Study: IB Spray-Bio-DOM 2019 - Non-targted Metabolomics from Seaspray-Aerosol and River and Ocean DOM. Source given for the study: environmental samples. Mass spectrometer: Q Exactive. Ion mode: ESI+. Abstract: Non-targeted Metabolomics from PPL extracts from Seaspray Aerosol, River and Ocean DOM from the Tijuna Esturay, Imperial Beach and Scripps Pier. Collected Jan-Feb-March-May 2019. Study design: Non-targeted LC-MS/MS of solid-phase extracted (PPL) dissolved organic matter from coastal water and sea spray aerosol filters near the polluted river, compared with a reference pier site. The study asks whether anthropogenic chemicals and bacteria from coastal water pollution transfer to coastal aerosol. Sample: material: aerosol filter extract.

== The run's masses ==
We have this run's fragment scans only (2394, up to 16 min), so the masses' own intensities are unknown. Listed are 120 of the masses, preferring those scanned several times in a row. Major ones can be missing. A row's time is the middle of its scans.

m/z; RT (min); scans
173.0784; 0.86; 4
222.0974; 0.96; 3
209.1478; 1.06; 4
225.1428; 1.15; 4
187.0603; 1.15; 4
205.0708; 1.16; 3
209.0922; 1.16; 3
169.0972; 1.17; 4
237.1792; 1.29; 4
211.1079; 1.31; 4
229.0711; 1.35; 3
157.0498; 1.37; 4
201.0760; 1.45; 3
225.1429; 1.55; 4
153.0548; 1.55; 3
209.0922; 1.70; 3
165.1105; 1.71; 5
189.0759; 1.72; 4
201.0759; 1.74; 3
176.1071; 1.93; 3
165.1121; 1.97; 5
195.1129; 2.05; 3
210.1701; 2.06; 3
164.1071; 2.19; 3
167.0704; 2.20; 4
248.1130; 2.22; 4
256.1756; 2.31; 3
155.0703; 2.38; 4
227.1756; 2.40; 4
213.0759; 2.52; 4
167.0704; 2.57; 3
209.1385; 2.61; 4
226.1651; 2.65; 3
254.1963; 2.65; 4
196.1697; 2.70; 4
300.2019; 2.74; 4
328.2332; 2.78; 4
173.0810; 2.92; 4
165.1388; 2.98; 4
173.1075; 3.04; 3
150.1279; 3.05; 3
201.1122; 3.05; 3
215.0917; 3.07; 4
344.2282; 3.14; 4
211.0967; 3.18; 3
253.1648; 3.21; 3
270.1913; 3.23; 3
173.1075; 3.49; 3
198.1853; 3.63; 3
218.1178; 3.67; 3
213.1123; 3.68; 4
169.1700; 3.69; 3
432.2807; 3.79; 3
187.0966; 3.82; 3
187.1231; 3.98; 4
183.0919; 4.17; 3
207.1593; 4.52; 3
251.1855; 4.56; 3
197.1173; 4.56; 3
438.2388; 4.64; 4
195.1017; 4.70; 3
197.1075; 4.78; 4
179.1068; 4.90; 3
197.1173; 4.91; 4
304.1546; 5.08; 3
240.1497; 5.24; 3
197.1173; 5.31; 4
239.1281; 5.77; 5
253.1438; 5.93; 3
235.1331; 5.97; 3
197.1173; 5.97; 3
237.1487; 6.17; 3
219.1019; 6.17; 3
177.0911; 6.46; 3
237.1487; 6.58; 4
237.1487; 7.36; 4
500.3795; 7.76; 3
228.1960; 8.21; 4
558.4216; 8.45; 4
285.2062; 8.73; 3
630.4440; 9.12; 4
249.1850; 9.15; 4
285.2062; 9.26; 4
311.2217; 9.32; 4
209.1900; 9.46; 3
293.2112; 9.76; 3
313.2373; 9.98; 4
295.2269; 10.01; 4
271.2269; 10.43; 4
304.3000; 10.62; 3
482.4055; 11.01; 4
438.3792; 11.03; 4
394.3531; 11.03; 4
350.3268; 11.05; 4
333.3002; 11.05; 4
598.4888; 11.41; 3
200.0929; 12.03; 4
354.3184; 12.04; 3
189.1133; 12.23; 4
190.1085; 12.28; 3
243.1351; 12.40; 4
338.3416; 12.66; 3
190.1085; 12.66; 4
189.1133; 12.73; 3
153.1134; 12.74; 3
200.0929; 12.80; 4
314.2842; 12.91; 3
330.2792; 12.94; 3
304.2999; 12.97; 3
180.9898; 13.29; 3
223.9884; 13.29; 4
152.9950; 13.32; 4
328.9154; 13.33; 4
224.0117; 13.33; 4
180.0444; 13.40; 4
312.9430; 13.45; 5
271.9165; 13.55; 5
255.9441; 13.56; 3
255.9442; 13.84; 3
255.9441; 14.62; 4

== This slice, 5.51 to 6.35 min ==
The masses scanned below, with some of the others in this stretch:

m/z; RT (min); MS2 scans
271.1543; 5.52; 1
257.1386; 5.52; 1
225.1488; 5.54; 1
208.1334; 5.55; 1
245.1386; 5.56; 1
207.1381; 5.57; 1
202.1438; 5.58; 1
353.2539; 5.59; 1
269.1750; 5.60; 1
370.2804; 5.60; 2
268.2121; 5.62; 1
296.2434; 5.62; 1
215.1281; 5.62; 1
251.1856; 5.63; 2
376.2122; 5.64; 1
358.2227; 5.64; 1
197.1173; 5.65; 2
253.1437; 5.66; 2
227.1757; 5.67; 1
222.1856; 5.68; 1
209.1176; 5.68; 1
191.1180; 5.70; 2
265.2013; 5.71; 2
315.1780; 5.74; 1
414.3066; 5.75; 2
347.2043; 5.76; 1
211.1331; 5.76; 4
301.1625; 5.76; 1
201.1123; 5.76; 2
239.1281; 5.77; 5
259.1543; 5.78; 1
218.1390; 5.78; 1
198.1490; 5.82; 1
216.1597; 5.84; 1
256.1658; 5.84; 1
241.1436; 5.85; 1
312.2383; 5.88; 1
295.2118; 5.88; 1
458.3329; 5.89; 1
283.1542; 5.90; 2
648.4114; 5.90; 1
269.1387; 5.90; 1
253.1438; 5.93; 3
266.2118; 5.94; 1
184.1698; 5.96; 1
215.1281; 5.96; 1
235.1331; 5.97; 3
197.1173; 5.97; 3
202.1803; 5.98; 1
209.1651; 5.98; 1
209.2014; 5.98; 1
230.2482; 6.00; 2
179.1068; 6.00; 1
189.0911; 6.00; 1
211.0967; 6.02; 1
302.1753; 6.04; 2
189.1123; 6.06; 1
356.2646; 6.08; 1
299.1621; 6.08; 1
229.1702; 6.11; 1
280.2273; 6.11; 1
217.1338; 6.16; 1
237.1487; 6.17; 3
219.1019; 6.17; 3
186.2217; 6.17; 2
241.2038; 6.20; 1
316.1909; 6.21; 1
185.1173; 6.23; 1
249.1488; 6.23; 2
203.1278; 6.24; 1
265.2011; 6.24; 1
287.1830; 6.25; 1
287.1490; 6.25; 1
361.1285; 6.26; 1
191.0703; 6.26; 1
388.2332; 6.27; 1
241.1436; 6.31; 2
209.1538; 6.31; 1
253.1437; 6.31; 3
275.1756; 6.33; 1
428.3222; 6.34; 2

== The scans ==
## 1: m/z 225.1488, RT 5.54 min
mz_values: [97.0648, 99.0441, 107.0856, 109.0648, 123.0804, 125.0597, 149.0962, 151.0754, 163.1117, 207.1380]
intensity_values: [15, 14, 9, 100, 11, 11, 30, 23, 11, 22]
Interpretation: Ion formula C13H21O3+; adduct and structure open. Estimated probability 1.00.
Annotated peaks:
m/z 207.1380 C13H19O2+ loss of H2O
m/z 163.1117 C11H15O+ loss of C2H6O2
m/z 151.0754 C9H11O2+ loss of C4H10O
m/z 149.0962 C10H13O+ loss of C3H8O2
m/z 125.0597 C7H9O2+ loss of C6H12O
m/z 109.0648 C7H9O+ loss of C6H12O2
m/z 107.0856 C8H11+ loss of C5H10O3
m/z 99.0441 C5H7O2+ loss of C8H14O
m/z 97.0648 C6H9O+ loss of C7H12O2

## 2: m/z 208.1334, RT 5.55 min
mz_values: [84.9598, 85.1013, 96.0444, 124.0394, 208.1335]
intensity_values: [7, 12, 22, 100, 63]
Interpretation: Ion formula C12H18NO2+; adduct and structure open. Estimated probability 1.00.
Annotated peaks:
m/z 208.1335 precursor
m/z 124.0394 C6H6NO2+ loss of C6H12
m/z 96.0444 C5H6NO+ loss of C7H12O
m/z 85.1013 C6H13+ loss of C6H5NO2

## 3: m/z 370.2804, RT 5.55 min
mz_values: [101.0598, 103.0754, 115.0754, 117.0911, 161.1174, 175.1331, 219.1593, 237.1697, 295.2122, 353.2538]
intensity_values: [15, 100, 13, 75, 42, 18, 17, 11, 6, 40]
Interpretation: Ion C17H40NO7+, likely [M+NH4]+ of C17H36O7; structure open. Estimated probability 0.97.
Annotated peaks:
m/z 353.2538 C17H37O7+ loss of NH3
m/z 295.2122 C14H31O6+ loss of C3H9NO
m/z 237.1697 C11H25O5+ loss of C6H15NO2
m/z 175.1331 C9H19O3+
m/z 161.1174 C8H17O3+
m/z 117.0911 C6H13O2+
m/z 115.0754 C6H11O2+
m/z 103.0754 C5H11O2+
m/z 101.0598 C5H9O2+
Possible structures for C17H36O7 [M+NH4]+ (probability):
CC(O)COC(C)COC(C)COC(C)COC(C)COCCO (in silico), p=0.07
OCCCOCCCOCCCOCCCOCCOCCCO (in silico), p=0.03
none of these, p=0.90

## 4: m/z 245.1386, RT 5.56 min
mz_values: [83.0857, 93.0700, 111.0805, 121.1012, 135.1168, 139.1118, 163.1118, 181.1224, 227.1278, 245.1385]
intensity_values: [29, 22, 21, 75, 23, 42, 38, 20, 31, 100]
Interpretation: Ion C12H21O5+, likely [M+H]+ of C12H20O5; structure open. Estimated probability 0.91.
Annotated peaks:
m/z 245.1385 precursor
m/z 227.1278 C12H19O4+ loss of H2O
m/z 181.1224 C11H17O2+ loss of CH2O2 + H2O
m/z 163.1118 C11H15O+
m/z 139.1118 C9H15O+ loss of C3H6O4
m/z 135.1168 C10H15+ loss of C2H6O5
m/z 111.0805 C7H11O+ loss of C5H10O4
m/z 93.0700 C7H9+ loss of C5H12O5
m/z 83.0857 C6H11+ loss of C6H10O5
Possible structures for C12H20O5 [M+H]+ (probability):
Pandangolide 1a, CC1CCCCCC(O)C(=O)C(O)CC(=O)O1, p=0.09
6-[5-(carboxymethyl)oxolan-2-yl]hexanoic acid, O=C(O)CCCCCC1CCC(CC(=O)O)O1, p=0.05
O=C(O)CCCCCCCC1OC(=O)CC1O, p=0.03
none of these, p=0.83

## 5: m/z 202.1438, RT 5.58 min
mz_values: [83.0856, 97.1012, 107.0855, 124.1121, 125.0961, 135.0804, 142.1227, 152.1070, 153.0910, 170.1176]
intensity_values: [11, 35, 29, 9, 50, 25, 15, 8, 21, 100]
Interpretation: Ion formula C10H20NO3+; adduct and structure open. Estimated probability 1.00. Class: Fatty Acyls.
Annotated peaks:
m/z 170.1176 C9H16NO2+ loss of CH4O
m/z 153.0910 C9H13O2+
m/z 152.1070 C9H14NO+
m/z 142.1227 C8H16NO+ loss of C2H4O2
m/z 135.0804 C9H11O+
m/z 125.0961 C8H13O+ loss of C2H7NO2
m/z 124.1121 C8H14N+ loss of C2H6O3
m/z 107.0855 C8H11+
m/z 97.1012 C7H13+ loss of C3H7NO3
m/z 83.0856 C6H11+ loss of C4H9NO3

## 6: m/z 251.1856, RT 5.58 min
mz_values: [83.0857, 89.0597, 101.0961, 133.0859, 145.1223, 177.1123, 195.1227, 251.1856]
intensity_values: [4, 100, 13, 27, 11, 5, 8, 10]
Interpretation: Neutral formula C12H26O5 ([M+H]+); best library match Tetraethyleneglycol monobutyl ether, SMILES OCCOCCOCCOCCOCCCC.
Annotated peaks:
m/z 251.1856 precursor
m/z 195.1227 C8H19O5+ loss of C4H8
m/z 177.1123 C8H17O4+ loss of C4H10O
m/z 145.1223 C8H17O2+ loss of C4H10O3
m/z 101.0961 C6H13O+ loss of C6H14O4
m/z 89.0597 C4H9O2+ loss of C8H18O3
m/z 83.0857 C6H11+

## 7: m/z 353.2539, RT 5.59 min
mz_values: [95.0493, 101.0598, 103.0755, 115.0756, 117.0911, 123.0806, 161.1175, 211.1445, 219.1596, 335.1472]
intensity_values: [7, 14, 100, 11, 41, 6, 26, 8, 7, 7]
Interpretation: Comes out with scan 3, and the two masses fit one molecule, C17H36O7, as [M+NH4]+ there and [M+H]+ here. That would make the ion C17H37O7+.
Annotated peaks:
m/z 219.1596 C11H23O4+ loss of C6H14O3
m/z 161.1175 C8H17O3+ loss of C9H20O4
m/z 117.0911 C6H13O2+
m/z 115.0756 C6H11O2+
m/z 103.0755 C5H11O2+
m/z 101.0598 C5H9O2+
m/z 95.0493 C6H7O+

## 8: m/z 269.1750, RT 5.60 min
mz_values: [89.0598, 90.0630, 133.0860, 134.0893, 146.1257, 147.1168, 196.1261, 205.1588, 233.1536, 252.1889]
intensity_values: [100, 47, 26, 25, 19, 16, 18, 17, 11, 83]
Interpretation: Ion formula probably C15H25O4+.

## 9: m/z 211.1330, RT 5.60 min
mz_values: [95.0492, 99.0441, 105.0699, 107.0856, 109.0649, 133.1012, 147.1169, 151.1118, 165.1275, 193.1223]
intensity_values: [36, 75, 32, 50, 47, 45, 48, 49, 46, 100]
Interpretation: Ion C12H19O3+, likely [M+H]+ of C12H18O3; structure open. Estimated probability 0.72.
Annotated peaks:
m/z 193.1223 C12H17O2+ loss of H2O
m/z 165.1275 C11H17O+ loss of CH2O2
m/z 151.1118 C10H15O+ loss of C2H4O2
m/z 147.1169 C11H15+ loss of CH2O2 + H2O
m/z 109.0649 C7H9O+ loss of C5H10O2
m/z 107.0856 C8H11+ loss of C4H8O3
m/z 105.0699 C8H9+ loss of C4H10O3
m/z 99.0441 C5H7O2+ loss of C7H12O
m/z 95.0492 C6H7O+ loss of C6H12O2

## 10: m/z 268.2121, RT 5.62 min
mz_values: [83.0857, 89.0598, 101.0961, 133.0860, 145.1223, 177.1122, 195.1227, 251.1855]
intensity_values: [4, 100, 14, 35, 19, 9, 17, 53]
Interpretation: Comes out with scan 6, and the two masses fit one molecule, C12H26O5, as [M+H]+ there and [M+NH4]+ here. C12H26O5, seen as [M+NH4]+; assigned to Tetraethyleneglycol monobutyl ether, CCCCOCCOCCOCCOCCO. Estimated probability 0.92. Class: Organooxygen compounds.
Annotated peaks:
m/z 251.1855 C12H27O5+ loss of NH3
m/z 195.1227 C8H19O5+ loss of C4H11N
m/z 145.1223 C8H17O2+
m/z 101.0961 C6H13O+
m/z 89.0598 C4H9O2+
m/z 83.0857 C6H11+
Possible structures for C12H26O5 [M+NH4]+ (probability):
Tetraethyleneglycol monobutyl ether, CCCCOCCOCCOCCOCCO, p=0.92
none of these, p=0.08

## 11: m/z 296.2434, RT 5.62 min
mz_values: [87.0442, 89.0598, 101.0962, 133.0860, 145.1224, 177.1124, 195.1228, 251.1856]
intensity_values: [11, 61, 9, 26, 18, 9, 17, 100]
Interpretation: Ion C14H34NO5+, likely [M+NH4]+ of C14H30O5; structure open. Estimated probability 0.96.
Annotated peaks:
m/z 251.1856 C12H27O5+ loss of C2H7N
m/z 195.1228 C8H19O5+ loss of C6H15N
m/z 145.1224 C8H17O2+
m/z 101.0962 C6H13O+
m/z 89.0598 C4H9O2+
m/z 87.0442 C4H7O2+
Possible structures for C14H30O5 [M+NH4]+ (probability):
1-[2-[2-[2-(2-ethoxyethoxy)ethoxy]ethoxy]ethoxy]butane, CCCCOCCOCCOCCOCCOCC, p=0.36
none of these, p=0.64

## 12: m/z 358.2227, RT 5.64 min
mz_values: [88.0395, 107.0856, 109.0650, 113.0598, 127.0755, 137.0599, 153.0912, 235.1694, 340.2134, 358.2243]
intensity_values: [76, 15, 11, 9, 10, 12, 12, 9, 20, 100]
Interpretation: Ion C18H32NO6+, likely [M+H]+ of C18H31NO6; structure open. A better scan would help confirm this. Estimated probability 0.73.
Annotated peaks:
m/z 358.2243 precursor
m/z 235.1694 C15H23O2+ loss of C3H9NO4
m/z 153.0912 C9H13O2+
m/z 137.0599 C8H9O2+
m/z 127.0755 C7H11O2+
m/z 113.0598 C6H9O2+
m/z 109.0650 C7H9O+
m/z 107.0856 C8H11+
m/z 88.0395 C3H6NO2+

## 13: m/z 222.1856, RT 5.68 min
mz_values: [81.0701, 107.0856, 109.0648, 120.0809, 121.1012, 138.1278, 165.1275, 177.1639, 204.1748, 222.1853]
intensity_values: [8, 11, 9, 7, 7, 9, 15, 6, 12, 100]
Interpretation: Ion C14H24NO+, likely [M+H]+ of C14H23NO; structure open. Estimated probability 0.75.
Annotated peaks:
m/z 222.1853 precursor
m/z 204.1748 C14H22N+ loss of H2O
m/z 177.1639 C13H21+ loss of CH3NO
m/z 165.1275 C11H17O+ loss of C3H7N
m/z 138.1278 C9H16N+ loss of C5H8O
m/z 120.0809 C8H10N+ loss of C6H14O
m/z 109.0648 C7H9O+ loss of C7H15N
m/z 107.0856 C8H11+ loss of C6H13NO
m/z 81.0701 C6H9+ loss of C8H15NO

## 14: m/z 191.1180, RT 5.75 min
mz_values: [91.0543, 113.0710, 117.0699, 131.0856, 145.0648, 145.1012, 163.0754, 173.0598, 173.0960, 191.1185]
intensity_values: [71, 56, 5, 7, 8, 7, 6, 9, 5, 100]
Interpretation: Ion C11H15N2O+, likely [M+H]+ of C11H14N2O; structure open. Estimated probability 0.97.
Annotated peaks:
m/z 191.1185 precursor
m/z 145.0648 C10H9O+ loss of CH6N2
m/z 131.0856 C10H11+ loss of CH4N2O
m/z 117.0699 C9H9+ loss of C2H6N2O
m/z 113.0710 C5H9N2O+ loss of C6H6
m/z 91.0543 C7H7+ loss of C4H8N2O

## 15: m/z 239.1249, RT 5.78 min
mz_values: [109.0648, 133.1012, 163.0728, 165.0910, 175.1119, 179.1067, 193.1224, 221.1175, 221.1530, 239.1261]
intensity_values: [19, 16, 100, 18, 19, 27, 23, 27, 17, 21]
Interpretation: Low-mass fragments fit 165.0910 C10H13O2+.

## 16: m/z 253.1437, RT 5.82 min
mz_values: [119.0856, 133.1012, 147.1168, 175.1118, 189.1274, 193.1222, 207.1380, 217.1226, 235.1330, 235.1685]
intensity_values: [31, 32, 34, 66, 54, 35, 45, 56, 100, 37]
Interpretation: Level 3: related to the [M+H-H2O]+ ion of artemisinin, CC1CCC2C(C)C(=O)OC3OC4(C)CCC1C32OO4, with -C (-12.0000 Da). Ion formula C14H21O4+. The link is tentative.
Annotated peaks:
m/z 235.1330 C14H19O3+ loss of H2O
m/z 217.1226 C14H17O2+ loss of 2 H2O
m/z 207.1380 C13H19O2+ loss of CH2O2
m/z 193.1222 C12H17O2+ loss of C2H4O2
m/z 189.1274 C13H17O+ loss of CH2O2 + H2O
m/z 175.1118 C12H15O+ loss of C2H6O3
m/z 147.1168 C11H15+ loss of C3H6O4
m/z 119.0856 C9H11+ loss of C5H10O4

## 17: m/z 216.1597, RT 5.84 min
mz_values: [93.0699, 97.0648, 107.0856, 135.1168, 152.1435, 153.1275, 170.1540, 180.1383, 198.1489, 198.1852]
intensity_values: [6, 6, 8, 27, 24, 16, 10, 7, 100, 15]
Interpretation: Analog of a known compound (CCCC(C)CC(CN)CC(=O)O); mass difference +27.9949, +CO. Ion C11H22NO3+, neutral C11H21NO3. The link is tentative.
Annotated peaks:
m/z 198.1489 C11H20NO2+ loss of H2O
m/z 180.1383 C11H18NO+ loss of 2 H2O
m/z 170.1540 C10H20NO+ loss of CH2O2
m/z 153.1275 C10H17O+ loss of CH5NO2
m/z 152.1435 C10H18N+ loss of CH2O2 + H2O
m/z 135.1168 C10H15+
m/z 107.0856 C8H11+
m/z 97.0648 C6H9O+ loss of C5H13NO2
m/z 93.0699 C7H9+

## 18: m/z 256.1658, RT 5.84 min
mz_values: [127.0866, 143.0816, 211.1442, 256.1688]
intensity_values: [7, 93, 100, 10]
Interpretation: Ion C12H22N3O3+, likely [M+H]+ of C12H21N3O3; structure open. Estimated probability 0.86.
Annotated peaks:
m/z 211.1442 C11H19N2O2+ loss of CH3NO
m/z 143.0816 C6H11N2O2+ loss of C6H11NO
m/z 127.0866 C6H11N2O+ loss of C6H11NO2

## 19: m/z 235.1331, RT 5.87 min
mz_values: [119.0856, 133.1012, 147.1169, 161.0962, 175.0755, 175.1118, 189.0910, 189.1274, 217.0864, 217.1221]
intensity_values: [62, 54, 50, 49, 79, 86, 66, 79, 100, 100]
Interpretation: Precursor loses H2O to 217.1221, CH2O2 to 189.1274, C2H6O to 189.0910, C2H4O2 to 175.1118. Low-mass fragments fit 147.1169 C11H15+, 119.0856 C9H11+.

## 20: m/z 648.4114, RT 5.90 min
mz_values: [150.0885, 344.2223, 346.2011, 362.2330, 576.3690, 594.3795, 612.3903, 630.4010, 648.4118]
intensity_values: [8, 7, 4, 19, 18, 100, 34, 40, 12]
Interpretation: Ion C36H58NO9+, likely [M+H]+ of C36H57NO9; structure open. Estimated probability 0.72.
Annotated peaks:
m/z 648.4118 precursor
m/z 630.4010 C36H56NO8+ loss of H2O
m/z 612.3903 C36H54NO7+ loss of 2 H2O
m/z 594.3795 C36H52NO6+ loss of 3 H2O
m/z 576.3690 C36H50NO5+
m/z 362.2330 C21H32NO4+
m/z 346.2011 C20H28NO4+
m/z 344.2223 C21H30NO3+

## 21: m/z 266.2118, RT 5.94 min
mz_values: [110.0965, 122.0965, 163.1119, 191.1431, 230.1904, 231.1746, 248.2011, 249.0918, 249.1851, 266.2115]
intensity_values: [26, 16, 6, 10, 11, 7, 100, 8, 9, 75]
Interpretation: Ion C16H28NO2+, likely [M+H]+ of C16H27NO2; structure open. Estimated probability 0.74.
Annotated peaks:
m/z 266.2115 precursor
m/z 249.1851 C16H25O2+ loss of NH3
m/z 248.2011 C16H26NO+ loss of H2O
m/z 231.1746 C16H23O+ loss of H2O + NH3
m/z 230.1904 C16H24N+ loss of 2 H2O
m/z 191.1431 C13H19O+ loss of C3H9NO
m/z 163.1119 C11H15O+ loss of C5H13NO
m/z 122.0965 C8H12N+ loss of C8H16O2
m/z 110.0965 C7H12N+ loss of C9H16O2

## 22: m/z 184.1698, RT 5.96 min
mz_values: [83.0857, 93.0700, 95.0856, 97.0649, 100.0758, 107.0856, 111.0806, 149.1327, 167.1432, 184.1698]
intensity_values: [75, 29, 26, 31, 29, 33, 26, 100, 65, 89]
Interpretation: Ion formula C11H22NO+; adduct and structure open. Estimated probability 1.00.
Annotated peaks:
m/z 184.1698 precursor
m/z 167.1432 C11H19O+ loss of NH3
m/z 149.1327 C11H17+ loss of H2O + NH3
m/z 111.0806 C7H11O+ loss of C4H11N
m/z 107.0856 C8H11+
m/z 100.0758 C5H10NO+ loss of C6H12
m/z 97.0649 C6H9O+ loss of C5H13N
m/z 95.0856 C7H11+ loss of C4H11NO
m/z 93.0700 C7H9+
m/z 83.0857 C6H11+ loss of C5H11NO

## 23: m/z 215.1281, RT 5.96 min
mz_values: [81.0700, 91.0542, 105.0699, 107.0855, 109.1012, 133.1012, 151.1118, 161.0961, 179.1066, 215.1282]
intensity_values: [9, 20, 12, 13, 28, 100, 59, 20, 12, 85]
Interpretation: Tentatively the lipid FA 11:2;O2 (C11H18O4, [M+H]+). Estimated probability 0.61.
Annotated peaks:
m/z 215.1282 precursor
m/z 179.1066 C11H15O2+ loss of 2 H2O
m/z 161.0961 C11H13O+ loss of 3 H2O
m/z 151.1118 C10H15O+ loss of CH2O2 + H2O
m/z 109.1012 C8H13+ loss of C3H6O4
m/z 107.0855 C8H11+ loss of C3H8O4
m/z 105.0699 C8H9+
m/z 91.0542 C7H7+
m/z 81.0700 C6H9+ loss of C5H10O4

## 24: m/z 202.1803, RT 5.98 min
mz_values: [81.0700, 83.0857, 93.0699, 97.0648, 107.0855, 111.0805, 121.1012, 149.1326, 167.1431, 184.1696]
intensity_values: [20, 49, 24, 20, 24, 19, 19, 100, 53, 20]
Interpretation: Ion formula C11H24NO2+; adduct and structure open. Estimated probability 1.00.
Annotated peaks:
m/z 184.1696 C11H22NO+ loss of H2O
m/z 167.1431 C11H19O+ loss of H2O + NH3
m/z 149.1326 C11H17+ loss of 2 H2O + NH3
m/z 111.0805 C7H11O+
m/z 107.0855 C8H11+
m/z 97.0648 C6H9O+
m/z 93.0699 C7H9+
m/z 83.0857 C6H11+ loss of C5H13NO2
m/z 81.0700 C6H9+

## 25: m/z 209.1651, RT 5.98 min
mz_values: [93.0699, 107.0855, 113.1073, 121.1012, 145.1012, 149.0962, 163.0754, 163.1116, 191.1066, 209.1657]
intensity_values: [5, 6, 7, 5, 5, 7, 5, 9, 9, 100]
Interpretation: Ion formula probably C12H21N2O+. Estimated probability 0.77.
Annotated peaks:
m/z 209.1657 precursor
m/z 163.1116 C11H15O+ loss of CH6N2
m/z 149.0962 C10H13O+ loss of C2H8N2
m/z 145.1012 C11H13+
m/z 113.1073 C6H13N2+ loss of C6H8O
m/z 107.0855 C8H11+ loss of C4H10N2O
m/z 93.0699 C7H9+ loss of C5H12N2O

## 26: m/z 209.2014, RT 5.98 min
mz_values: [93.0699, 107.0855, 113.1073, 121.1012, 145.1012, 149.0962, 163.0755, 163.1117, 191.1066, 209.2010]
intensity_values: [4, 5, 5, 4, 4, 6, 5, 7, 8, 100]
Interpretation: Low-mass fragments fit 113.1073 C6H13N2+, 107.0855 C8H11+, 93.0699 C7H9+.

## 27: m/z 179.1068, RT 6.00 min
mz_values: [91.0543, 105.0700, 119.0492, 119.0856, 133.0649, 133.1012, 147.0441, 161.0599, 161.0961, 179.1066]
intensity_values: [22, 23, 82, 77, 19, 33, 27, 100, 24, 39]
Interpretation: Comes out with scan 23, and the two masses fit one molecule, C11H18O4, as [M+H]+ there and [M+H-2H2O]+ here. So this ion is probably C11H15O2+.
Annotated peaks:
m/z 179.1066 precursor
m/z 161.0961 C11H13O+ loss of H2O
m/z 133.0649 C9H9O+ loss of C2H6O
m/z 119.0856 C9H11+ loss of C2H4O2
m/z 119.0492 C8H7O+ loss of C3H8O
m/z 105.0700 C8H9+ loss of C3H6O2
m/z 91.0543 C7H7+ loss of C4H8O2

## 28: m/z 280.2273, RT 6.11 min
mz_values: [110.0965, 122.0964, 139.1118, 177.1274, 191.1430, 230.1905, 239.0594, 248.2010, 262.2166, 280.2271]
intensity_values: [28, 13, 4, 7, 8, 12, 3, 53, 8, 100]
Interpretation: Ion formula C17H30NO2+; adduct and structure open. Estimated probability 0.99.
Annotated peaks:
m/z 280.2271 precursor
m/z 262.2166 C17H28NO+ loss of H2O
m/z 248.2010 C16H26NO+ loss of CH4O
m/z 230.1905 C16H24N+
m/z 191.1430 C13H19O+ loss of C4H11NO
m/z 177.1274 C12H17O+ loss of C5H13NO
m/z 139.1118 C9H15O+ loss of C8H15NO
m/z 122.0964 C8H12N+ loss of C9H18O2
m/z 110.0965 C7H12N+ loss of C10H18O2

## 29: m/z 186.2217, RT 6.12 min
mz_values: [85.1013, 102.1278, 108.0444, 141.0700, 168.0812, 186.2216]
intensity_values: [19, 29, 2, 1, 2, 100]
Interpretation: Ion formula C12H28N+; adduct and structure open. Estimated probability 1.00. Class: Organonitrogen compounds.
Annotated peaks:
m/z 186.2216 precursor
m/z 102.1278 C6H16N+ loss of C6H12
m/z 85.1013 C6H13+ loss of C6H15N

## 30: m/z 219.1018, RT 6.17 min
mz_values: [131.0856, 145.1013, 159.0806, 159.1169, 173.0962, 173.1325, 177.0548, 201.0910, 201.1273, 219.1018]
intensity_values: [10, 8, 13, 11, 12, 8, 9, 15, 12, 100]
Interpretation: Ion formula C13H15O3+; adduct and structure open. Estimated probability 0.99.
Annotated peaks:
m/z 219.1018 precursor
m/z 201.0910 C13H13O2+ loss of H2O
m/z 177.0548 C10H9O3+ loss of C3H6
m/z 173.0962 C12H13O+ loss of CH2O2
m/z 159.0806 C11H11O+ loss of C2H4O2
m/z 145.1013 C11H13+ loss of C2H2O3
m/z 131.0856 C10H11+ loss of C3H4O3

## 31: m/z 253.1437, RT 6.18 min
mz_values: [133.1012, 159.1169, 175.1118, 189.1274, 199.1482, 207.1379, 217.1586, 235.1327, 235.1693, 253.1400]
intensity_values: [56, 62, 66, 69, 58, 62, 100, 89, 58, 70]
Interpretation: Precursor loses H2O to 235.1327, CH2O2 to 207.1379, CH2O2 + H2O to 189.1274. Low-mass fragments fit 159.1169 C12H15+.

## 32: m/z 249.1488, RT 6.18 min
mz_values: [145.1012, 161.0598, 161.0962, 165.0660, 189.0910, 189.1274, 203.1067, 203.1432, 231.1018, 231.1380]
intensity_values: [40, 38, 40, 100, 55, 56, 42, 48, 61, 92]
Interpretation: Precursor loses H2O to 231.1380, CH2O2 to 203.1432, C2H6O to 203.1067, C2H4O2 to 189.1274. Low-mass fragments fit 145.1012 C11H13+.

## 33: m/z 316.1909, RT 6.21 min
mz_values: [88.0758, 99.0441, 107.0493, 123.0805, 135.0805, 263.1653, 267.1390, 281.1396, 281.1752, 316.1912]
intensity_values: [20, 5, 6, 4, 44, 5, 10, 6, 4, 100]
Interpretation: Ion formula C19H26NO3+; adduct and structure open. Estimated probability 0.99.
Annotated peaks:
m/z 316.1912 precursor
m/z 267.1390 C18H19O2+
m/z 263.1653 C16H23O3+ loss of C3H3N
m/z 135.0805 C9H11O+ loss of C10H15NO2
m/z 107.0493 C7H7O+
m/z 99.0441 C5H7O2+
m/z 88.0758 C4H10NO+

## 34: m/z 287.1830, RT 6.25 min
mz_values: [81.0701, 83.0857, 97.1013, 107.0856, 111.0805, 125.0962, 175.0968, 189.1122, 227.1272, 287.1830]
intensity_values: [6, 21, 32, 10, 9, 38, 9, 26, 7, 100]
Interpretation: Ion C13H28NaO5+, likely [M+Na]+ of C13H28O5; structure open. Estimated probability 0.91. Class: Organooxygen compounds. Another ion of the same compound would help confirm this.
Annotated peaks:
m/z 287.1830 precursor
m/z 189.1122 C9H17O4+
m/z 175.0968 C8H15O4+
m/z 125.0962 C8H13O+
m/z 111.0805 C7H11O+
m/z 107.0856 C8H11+
m/z 97.1013 C7H13+
m/z 83.0857 C6H11+
m/z 81.0701 C6H9+

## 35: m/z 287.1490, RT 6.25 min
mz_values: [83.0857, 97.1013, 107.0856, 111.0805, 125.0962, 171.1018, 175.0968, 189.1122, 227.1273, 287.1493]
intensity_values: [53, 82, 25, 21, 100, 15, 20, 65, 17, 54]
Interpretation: Ion C14H23O6+, likely [M+H]+ of C14H22O6; structure open. Estimated probability 0.80.
Annotated peaks:
m/z 287.1493 precursor
m/z 227.1273 C12H19O4+ loss of C2H4O2
m/z 189.1122 C9H17O4+ loss of C5H6O2
m/z 175.0968 C8H15O4+ loss of C6H8O2
m/z 171.1018 C9H15O3+ loss of C5H8O3
m/z 125.0962 C8H13O+ loss of C6H10O5
m/z 111.0805 C7H11O+ loss of C7H12O5
m/z 107.0856 C8H11+ loss of C6H12O6
m/z 97.1013 C7H13+ loss of C7H10O6
m/z 83.0857 C6H11+

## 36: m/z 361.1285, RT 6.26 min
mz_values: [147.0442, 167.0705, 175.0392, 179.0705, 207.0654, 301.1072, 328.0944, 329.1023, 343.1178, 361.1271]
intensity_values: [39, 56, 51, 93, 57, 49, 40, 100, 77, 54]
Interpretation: Ion formula C19H21O7+; adduct and structure open. Estimated probability 1.00.
Annotated peaks:
m/z 361.1271 precursor
m/z 343.1178 C19H19O6+ loss of H2O
m/z 329.1023 C18H17O6+ loss of CH4O
m/z 328.0944 C18H16O6+•
m/z 301.1072 C17H17O5+ loss of C2H4O2
m/z 207.0654 C11H11O4+ loss of C8H10O3
m/z 179.0705 C10H11O3+ loss of C9H10O4
m/z 175.0392 C10H7O3+ loss of C9H14O4
m/z 167.0705 C9H11O3+ loss of C10H10O4
m/z 147.0442 C9H7O2+

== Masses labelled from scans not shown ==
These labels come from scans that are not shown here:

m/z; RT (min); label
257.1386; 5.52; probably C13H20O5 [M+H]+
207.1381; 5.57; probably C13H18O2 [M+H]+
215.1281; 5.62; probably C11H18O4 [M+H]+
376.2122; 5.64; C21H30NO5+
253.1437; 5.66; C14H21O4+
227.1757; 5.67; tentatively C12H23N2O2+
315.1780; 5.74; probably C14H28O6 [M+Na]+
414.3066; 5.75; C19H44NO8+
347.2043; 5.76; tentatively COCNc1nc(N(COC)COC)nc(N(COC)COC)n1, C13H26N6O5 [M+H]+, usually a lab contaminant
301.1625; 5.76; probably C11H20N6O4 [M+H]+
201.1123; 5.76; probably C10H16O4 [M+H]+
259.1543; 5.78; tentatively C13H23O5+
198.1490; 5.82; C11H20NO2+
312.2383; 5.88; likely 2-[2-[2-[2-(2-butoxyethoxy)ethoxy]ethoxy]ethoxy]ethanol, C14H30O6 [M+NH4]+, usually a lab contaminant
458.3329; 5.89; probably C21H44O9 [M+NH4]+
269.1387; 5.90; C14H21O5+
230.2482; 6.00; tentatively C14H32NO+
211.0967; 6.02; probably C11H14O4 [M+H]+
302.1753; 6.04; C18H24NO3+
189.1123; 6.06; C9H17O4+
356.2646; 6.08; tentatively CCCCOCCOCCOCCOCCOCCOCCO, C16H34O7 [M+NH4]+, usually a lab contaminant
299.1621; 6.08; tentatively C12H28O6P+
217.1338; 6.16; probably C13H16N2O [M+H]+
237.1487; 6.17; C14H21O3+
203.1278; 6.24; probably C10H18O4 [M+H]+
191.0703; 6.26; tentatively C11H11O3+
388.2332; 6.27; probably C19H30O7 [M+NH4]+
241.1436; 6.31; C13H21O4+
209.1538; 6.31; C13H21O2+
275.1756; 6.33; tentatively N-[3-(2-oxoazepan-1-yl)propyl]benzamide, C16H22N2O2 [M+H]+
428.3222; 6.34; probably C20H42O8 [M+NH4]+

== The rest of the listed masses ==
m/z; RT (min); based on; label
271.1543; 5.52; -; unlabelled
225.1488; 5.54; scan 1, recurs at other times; C13H21O3+ (perhaps background, or a peak's tail)
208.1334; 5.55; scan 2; C12H18NO2+
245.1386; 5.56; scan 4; probably C12H20O5 [M+H]+
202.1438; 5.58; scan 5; C10H20NO3+
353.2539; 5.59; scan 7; probably C17H36O7 [M+H]+
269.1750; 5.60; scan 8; tentatively C15H25O4+
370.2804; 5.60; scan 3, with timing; probably [M+NH4]+ of the molecule that gives 353.2539 (C17H36O7)
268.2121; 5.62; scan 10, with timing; probably [M+NH4]+ of the molecule that gives 251.1856 (putatively Tetraethyleneglycol monobutyl ether), usually a lab contaminant
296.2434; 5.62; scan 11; probably C14H30O5 [M+NH4]+
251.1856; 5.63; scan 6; putatively Tetraethyleneglycol monobutyl ether, C12H26O5 [M+H]+, usually a lab contaminant
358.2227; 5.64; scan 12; probably C18H31NO6 [M+H]+
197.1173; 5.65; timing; probably [M+H-H2O]+ of the molecule that gives 215.1281 (C11H18O4)
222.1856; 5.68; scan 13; probably C14H23NO [M+H]+
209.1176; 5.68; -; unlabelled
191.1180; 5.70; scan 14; probably C11H14N2O [M+H]+
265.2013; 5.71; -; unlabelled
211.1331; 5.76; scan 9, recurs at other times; probably C12H18O3 [M+H]+ (perhaps background, or a peak's tail)
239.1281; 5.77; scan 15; unlabelled
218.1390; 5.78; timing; probably [M+NH4]+ of the molecule that gives 201.1123 (C10H16O4)
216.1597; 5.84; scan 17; C11H22NO3+
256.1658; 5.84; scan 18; probably C12H21N3O3 [M+H]+
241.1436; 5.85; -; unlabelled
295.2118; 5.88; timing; probably [M+H]+ of the molecule that gives 312.2383 (C14H30O6), usually a lab contaminant
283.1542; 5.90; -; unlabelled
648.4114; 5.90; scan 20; probably C36H57NO9 [M+H]+
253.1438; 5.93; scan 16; C14H21O4+
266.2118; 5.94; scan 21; probably C16H27NO2 [M+H]+
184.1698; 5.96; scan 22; C11H22NO+
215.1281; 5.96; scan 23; tentatively FA 11:2;O2, C11H18O4 [M+H]+
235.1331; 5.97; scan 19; unlabelled
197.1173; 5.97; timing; probably [M+H-H2O]+ of the molecule that gives 215.1281 (tentatively FA 11:2;O2)
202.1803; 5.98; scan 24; C11H24NO2+
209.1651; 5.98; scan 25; tentatively C12H21N2O+
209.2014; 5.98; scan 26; unlabelled
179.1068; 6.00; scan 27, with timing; probably [M+H-2H2O]+ of the molecule that gives 215.1281 (tentatively FA 11:2;O2)
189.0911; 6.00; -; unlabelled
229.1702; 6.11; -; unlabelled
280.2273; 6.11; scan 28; C17H30NO2+
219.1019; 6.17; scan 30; C13H15O3+
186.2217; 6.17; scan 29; C12H28N+
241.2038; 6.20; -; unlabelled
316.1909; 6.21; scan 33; C19H26NO3+
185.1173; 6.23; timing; probably [M+H-H2O]+ of the molecule that gives 203.1278 (C10H18O4)
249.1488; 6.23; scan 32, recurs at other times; unlabelled (perhaps background, or a peak's tail)
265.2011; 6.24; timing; probably [M+H]+ of the molecule that gives 287.1830 (C13H28O5)
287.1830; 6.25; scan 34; probably C13H28O5 [M+Na]+
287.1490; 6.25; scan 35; probably C14H22O6 [M+H]+
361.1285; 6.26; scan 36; C19H21O7+
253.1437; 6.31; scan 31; unlabelled

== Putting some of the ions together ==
- At 5.59 min, 2 masses probably come from one molecule, C17H36O7: 353.2539 [M+H]+ and 370.2804 [M+NH4]+.
- At 5.62 min, 2 masses probably come from one molecule, C11H18O4: 215.1281 [M+H]+ and 197.1173 [M+H-H2O]+.
- At 5.63 min, 2 masses probably come from one molecule, putatively Tetraethyleneglycol monobutyl ether (C12H26O5), usually a lab contaminant: 251.1856 [M+H]+ and 268.2121 [M+NH4]+.
- At 5.76 min, 2 masses probably come from one molecule, C10H16O4: 201.1123 [M+H]+ and 218.1390 [M+NH4]+.
- At 5.88 min, 2 masses probably come from one molecule, likely 2-[2-[2-[2-(2-butoxyethoxy)ethoxy]ethoxy]ethoxy]ethanol (C14H30O6), usually a lab contaminant: 312.2383 [M+NH4]+ and 295.2118 [M+H]+.
- At 5.96 min, 3 masses probably come from one molecule, tentatively FA 11:2;O2 (C11H18O4): 215.1281 [M+H]+, 197.1173 [M+H-H2O]+ and 179.1068 [M+H-2H2O]+.
- At 6.24 min, 2 masses probably come from one molecule, C10H18O4: 203.1278 [M+H]+ and 185.1173 [M+H-H2O]+.
- At 6.25 min, 2 masses probably come from one molecule, C13H28O5: 287.1830 [M+Na]+ and 265.2011 [M+H]+.